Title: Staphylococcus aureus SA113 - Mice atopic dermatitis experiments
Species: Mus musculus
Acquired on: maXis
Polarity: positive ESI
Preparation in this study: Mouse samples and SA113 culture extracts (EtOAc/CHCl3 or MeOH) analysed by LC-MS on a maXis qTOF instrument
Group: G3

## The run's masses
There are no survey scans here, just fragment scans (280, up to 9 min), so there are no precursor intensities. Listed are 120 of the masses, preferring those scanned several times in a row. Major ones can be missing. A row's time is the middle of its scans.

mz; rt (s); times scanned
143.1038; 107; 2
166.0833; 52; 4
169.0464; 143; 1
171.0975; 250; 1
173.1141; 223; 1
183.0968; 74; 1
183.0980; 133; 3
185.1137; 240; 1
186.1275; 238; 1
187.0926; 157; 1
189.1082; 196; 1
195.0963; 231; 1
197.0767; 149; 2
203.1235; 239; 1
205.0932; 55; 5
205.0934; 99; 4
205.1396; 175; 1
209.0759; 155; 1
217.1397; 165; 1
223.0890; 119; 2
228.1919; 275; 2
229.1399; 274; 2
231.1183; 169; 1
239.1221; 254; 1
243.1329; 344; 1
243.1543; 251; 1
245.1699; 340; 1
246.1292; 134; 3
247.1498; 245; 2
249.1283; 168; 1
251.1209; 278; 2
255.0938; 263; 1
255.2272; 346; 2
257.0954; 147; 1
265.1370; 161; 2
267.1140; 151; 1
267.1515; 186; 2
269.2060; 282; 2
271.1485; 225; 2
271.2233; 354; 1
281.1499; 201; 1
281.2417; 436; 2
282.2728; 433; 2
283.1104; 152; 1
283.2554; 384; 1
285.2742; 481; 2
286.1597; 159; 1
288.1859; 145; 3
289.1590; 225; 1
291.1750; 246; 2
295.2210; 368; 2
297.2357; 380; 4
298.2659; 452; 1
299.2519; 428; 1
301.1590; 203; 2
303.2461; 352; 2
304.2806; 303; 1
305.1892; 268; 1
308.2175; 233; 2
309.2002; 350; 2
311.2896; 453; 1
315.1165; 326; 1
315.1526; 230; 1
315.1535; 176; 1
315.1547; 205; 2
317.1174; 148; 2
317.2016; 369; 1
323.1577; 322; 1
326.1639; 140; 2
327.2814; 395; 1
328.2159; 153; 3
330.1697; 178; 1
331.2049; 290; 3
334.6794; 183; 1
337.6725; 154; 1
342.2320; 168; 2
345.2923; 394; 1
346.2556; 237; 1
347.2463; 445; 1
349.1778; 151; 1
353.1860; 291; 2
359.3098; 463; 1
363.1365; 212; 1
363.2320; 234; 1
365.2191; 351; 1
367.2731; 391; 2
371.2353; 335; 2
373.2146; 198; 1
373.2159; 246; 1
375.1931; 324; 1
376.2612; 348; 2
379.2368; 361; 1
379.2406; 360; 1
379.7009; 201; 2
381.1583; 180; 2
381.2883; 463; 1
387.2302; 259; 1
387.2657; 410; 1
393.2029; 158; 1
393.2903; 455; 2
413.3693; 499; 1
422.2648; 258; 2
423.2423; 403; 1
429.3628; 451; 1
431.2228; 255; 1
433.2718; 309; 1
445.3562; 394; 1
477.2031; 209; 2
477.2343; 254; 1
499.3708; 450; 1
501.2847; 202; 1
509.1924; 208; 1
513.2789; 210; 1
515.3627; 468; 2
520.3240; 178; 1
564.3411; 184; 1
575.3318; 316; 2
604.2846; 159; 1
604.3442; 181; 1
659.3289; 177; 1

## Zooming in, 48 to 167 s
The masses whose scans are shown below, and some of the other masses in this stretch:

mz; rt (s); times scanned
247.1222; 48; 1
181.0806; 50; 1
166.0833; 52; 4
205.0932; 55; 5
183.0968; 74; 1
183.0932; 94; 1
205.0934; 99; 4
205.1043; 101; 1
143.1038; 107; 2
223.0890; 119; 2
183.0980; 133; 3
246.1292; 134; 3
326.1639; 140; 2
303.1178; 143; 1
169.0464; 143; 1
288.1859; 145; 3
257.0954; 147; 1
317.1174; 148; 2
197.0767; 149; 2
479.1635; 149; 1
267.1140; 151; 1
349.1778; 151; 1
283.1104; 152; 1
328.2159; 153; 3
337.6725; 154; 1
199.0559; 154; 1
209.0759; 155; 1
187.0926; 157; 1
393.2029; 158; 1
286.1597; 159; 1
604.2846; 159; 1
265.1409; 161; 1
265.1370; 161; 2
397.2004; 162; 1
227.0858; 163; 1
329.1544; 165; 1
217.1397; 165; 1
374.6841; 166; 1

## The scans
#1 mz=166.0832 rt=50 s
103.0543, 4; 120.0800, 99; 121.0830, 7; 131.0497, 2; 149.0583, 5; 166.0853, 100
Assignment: [M+H]+ of C9H11NO2; best candidate, uncertain: Phenylalanine, NC(Cc1ccccc1)C(=O)O. This scan alone may not settle the call.
Structure candidates for C9H11NO2 [M+H]+, most likely first:
  64% Phenylalanine, NC(Cc1ccccc1)C(=O)O
  36% something else

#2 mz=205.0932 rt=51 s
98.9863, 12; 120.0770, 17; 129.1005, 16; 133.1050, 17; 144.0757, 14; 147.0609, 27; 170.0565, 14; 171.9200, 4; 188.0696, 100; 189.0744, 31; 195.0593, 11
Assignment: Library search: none. Formula: undetermined. Precursor loses NH3 to 188.0696, H2O + NH3 to 170.0565. By mass alone: 144.0757 C5H10N3O2+.

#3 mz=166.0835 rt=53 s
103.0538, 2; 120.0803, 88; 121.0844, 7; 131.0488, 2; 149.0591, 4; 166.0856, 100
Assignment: Peaks explained: 149.0591 C9H9O2+, 120.0803 C8H10N+. The ion is C9H12NO2+.

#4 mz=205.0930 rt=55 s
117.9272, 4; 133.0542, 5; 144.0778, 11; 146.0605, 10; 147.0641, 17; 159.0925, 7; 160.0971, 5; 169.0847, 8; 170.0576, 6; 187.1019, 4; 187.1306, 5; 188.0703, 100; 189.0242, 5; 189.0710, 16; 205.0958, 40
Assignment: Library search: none. Formula candidates: C9H12F3N2+, score 0.29.

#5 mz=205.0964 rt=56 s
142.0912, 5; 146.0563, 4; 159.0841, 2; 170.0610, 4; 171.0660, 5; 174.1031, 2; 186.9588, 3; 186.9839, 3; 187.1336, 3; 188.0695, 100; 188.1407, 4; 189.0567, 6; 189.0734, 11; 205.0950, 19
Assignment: Likely Tryptophan, NC(Cc1c[nH]c2ccccc12)C(=O)O (C11H12N2O2, [M+H]+). This scan alone may not settle the call.
Structure candidates for C11H12N2O2 [M+H]+, most likely first:
  71% Tryptophan, NC(Cc1c[nH]c2ccccc12)C(=O)O
  29% something else

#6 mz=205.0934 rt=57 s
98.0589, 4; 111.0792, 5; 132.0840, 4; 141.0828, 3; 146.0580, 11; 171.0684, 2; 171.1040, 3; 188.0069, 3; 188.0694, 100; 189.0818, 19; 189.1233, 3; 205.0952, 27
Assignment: [M+H]+ of C11H12N2O2; best candidate, uncertain: Tryptophan, NC(Cc1c[nH]c2ccccc12)C(=O)O. This scan alone may not settle the call.
Structure candidates for C11H12N2O2 [M+H]+, most likely first:
  69% Tryptophan, NC(Cc1c[nH]c2ccccc12)C(=O)O
  31% something else

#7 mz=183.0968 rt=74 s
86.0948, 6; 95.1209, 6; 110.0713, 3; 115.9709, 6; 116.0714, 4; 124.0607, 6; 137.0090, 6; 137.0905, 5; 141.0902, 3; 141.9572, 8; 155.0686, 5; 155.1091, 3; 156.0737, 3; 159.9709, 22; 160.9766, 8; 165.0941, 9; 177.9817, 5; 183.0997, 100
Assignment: Likely inorganic or metal-containing ion. This scan alone may not settle the call.

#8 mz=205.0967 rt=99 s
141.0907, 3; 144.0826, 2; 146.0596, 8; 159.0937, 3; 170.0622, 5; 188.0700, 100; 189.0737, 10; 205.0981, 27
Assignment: Assigned product ions: 188.0700 C11H10NO2+, 146.0596 C9H8NO+. Tentatively Tryptophan, NC(Cc1c[nH]c2ccccc12)C(=O)O or a related isomer (C11H12N2O2, [M+H]+). Class: Indoles and derivatives.
Structure candidates for C11H12N2O2 [M+H]+, most likely first:
  45% Tryptophan, NC(Cc1c[nH]c2ccccc12)C(=O)O
  55% something else

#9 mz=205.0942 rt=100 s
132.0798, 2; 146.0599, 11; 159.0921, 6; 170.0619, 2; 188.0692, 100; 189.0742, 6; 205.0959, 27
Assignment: Assigned product ions: 188.0692 C11H10NO2+, 159.0921 C10H11N2+, 146.0599 C9H8NO+. Likely Tryptophan, NC(Cc1c[nH]c2ccccc12)C(=O)O (C11H12N2O2, [M+H]+). Class: Indoles and derivatives.
Structure candidates for C11H12N2O2 [M+H]+, most likely first:
  83% Tryptophan, NC(Cc1c[nH]c2ccccc12)C(=O)O
  17% something else

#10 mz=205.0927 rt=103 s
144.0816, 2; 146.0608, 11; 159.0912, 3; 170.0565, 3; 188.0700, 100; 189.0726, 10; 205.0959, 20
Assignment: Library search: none. Formula candidates: C9H12F3N2+, score 0.56; C9H14N2NaO2+, score 0.15. If right, neutral C9H11F3N2, [M+H]+.

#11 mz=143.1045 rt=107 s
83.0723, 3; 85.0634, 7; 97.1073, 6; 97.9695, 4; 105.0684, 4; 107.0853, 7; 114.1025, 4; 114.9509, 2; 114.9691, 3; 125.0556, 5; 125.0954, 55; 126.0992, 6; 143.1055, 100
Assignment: Likely formula C8H14O2 ([M+H]+, ion C8H15O2+). This scan alone may not settle the call.
Structure candidates for C8H14O2 [M+H]+, most likely first:
  9% gamma-Octanolactone, CCCCC1CCC(=O)O1
  4% 3,6-Octanedione, CCC(=O)CCC(=O)CC
  3% 6-methylheptane-2,5-dione, CC(=O)CCC(=O)C(C)C
  3% 3-methylheptane-2,6-dione, CC(=O)CCC(C)C(C)=O
  3% 2,5-Octanedione, CCCC(=O)CCC(C)=O
  78% something else

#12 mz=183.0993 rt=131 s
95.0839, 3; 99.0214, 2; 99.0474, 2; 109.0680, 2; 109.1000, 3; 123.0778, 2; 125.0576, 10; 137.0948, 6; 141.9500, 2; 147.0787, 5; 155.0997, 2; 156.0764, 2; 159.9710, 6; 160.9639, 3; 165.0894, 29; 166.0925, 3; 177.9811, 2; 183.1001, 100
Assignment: Best ion formula, uncertain: C10H15O3+.

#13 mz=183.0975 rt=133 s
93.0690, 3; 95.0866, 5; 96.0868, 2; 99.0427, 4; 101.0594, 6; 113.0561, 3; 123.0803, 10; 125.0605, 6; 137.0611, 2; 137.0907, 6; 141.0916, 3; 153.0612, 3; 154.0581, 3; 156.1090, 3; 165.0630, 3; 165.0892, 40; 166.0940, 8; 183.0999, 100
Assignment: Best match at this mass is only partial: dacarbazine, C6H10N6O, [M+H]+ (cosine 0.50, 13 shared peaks). Formula candidates: C8H16NaO3+, score 0.26. Precursor loses H2O to 165.0892. By mass alone: 95.0866 C7H11+.

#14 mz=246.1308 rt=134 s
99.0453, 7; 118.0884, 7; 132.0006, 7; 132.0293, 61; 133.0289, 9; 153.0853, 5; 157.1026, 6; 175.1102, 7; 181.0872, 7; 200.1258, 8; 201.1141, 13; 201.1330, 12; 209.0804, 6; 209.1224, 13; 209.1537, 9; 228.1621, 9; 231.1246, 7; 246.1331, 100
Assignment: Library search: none. Formula: undetermined. Precursor loses CH2O2 to 200.1258.

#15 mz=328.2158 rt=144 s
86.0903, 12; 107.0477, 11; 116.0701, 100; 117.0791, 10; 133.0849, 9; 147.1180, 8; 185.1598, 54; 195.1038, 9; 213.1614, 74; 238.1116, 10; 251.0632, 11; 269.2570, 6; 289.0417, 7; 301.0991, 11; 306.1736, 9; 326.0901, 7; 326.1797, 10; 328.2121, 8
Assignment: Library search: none. Formula: undetermined. By mass alone: 147.1180 C11H15+, 116.0701 C5H10NO2+.

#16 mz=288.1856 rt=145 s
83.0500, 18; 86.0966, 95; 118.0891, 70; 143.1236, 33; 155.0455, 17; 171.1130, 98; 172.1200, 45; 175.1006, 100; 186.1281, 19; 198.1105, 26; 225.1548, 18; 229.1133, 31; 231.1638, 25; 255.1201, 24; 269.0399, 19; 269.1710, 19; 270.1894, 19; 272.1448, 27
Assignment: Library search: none. Formula: undetermined. Precursor loses C3H9N to 229.1133. By mass alone: 86.0966 C5H12N+. Often a marker: 86.0966 (leucine or isoleucine immonium); isomers are possible.

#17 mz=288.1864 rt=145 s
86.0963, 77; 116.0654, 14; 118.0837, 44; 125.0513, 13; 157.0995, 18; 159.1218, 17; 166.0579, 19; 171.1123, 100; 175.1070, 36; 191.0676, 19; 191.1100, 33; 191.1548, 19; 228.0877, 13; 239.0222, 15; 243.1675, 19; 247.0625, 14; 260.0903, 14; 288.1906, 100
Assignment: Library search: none. Formula: undetermined. Precursor loses CH3NO to 243.1675. By mass alone: 86.0963 C5H12N+. Often a marker: 86.0963 (leucine or isoleucine immonium); isomers are possible.

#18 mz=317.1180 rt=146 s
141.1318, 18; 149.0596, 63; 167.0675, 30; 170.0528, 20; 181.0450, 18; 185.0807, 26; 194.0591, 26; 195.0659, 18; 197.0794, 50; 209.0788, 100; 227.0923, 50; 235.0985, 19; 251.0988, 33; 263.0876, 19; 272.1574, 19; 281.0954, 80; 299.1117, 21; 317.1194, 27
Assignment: Best ion formula, uncertain: C14H21O8+. This scan alone may not settle the call.

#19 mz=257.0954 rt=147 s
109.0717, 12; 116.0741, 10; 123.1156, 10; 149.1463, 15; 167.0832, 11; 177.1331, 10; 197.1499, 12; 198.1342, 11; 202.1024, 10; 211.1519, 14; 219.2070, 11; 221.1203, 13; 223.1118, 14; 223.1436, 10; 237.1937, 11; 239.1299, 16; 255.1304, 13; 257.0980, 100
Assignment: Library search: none. Formula: undetermined. Precursor loses H2S to 223.1118, HCl to 221.1203, HPO3 to 177.1331.

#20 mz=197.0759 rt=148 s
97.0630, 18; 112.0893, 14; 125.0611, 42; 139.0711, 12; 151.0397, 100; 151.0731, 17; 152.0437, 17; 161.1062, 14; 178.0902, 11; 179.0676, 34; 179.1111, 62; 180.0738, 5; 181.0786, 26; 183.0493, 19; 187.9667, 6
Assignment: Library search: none. Formula: undetermined. Precursor loses H2O to 179.0676, CH2O2 to 151.0731.

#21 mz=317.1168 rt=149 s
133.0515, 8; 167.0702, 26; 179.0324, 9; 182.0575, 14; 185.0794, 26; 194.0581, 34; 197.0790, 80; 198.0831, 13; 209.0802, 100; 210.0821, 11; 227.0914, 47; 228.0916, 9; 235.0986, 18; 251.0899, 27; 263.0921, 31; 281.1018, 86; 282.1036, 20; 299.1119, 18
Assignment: Assigned ions: 281.1018 C14H17O6+, 263.0921 C14H15O5+, 227.0914 C11H15O5+, 209.0802 C11H13O4+. Best ion formula, uncertain: C14H21O8+.

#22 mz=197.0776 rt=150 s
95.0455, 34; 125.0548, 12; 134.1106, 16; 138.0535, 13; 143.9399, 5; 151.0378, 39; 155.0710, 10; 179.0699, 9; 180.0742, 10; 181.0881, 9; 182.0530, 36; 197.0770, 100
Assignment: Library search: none. Formula: undetermined. Precursor loses H2O to 179.0699, C2H6O to 151.0378.

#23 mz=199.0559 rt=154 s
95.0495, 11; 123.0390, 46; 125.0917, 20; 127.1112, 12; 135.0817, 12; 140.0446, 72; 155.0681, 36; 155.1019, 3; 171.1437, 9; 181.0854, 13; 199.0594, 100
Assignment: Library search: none. Formula: undetermined. Precursor loses CO2 to 155.0681. By mass alone: 140.0446 C5H6N3O2+.

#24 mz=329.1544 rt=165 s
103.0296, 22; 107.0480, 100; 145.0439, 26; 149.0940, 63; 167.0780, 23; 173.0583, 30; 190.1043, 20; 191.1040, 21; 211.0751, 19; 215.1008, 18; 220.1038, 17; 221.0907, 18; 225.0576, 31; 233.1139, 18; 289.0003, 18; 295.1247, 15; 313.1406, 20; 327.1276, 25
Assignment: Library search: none. Formula: undetermined. Precursor loses C6H12O6 to 149.0940.

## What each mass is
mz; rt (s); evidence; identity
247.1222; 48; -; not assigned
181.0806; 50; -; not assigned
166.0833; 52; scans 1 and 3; tentatively Phenylalanine, C9H11NO2 [M+H]+
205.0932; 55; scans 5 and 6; likely Tryptophan, C11H12N2O2 [M+H]+
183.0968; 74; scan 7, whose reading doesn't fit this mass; not assigned
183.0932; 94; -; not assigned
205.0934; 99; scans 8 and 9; likely Tryptophan, C11H12N2O2 [M+H]+
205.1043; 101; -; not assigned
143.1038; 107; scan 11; probably C8H14O2 [M+H]+
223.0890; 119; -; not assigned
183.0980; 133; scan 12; tentatively C10H15O3+
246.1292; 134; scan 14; not assigned
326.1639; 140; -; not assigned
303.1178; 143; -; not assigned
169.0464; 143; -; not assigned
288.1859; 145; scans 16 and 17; not assigned
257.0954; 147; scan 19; not assigned
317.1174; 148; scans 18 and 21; tentatively C14H21O8+
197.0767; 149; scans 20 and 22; not assigned
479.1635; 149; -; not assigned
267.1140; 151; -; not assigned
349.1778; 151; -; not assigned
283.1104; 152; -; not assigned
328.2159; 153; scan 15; not assigned
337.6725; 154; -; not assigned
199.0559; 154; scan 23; not assigned
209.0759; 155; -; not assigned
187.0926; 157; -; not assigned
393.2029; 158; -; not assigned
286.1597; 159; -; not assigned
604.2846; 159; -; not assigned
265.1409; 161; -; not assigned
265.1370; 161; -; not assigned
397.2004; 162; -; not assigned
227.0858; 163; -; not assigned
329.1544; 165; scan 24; not assigned
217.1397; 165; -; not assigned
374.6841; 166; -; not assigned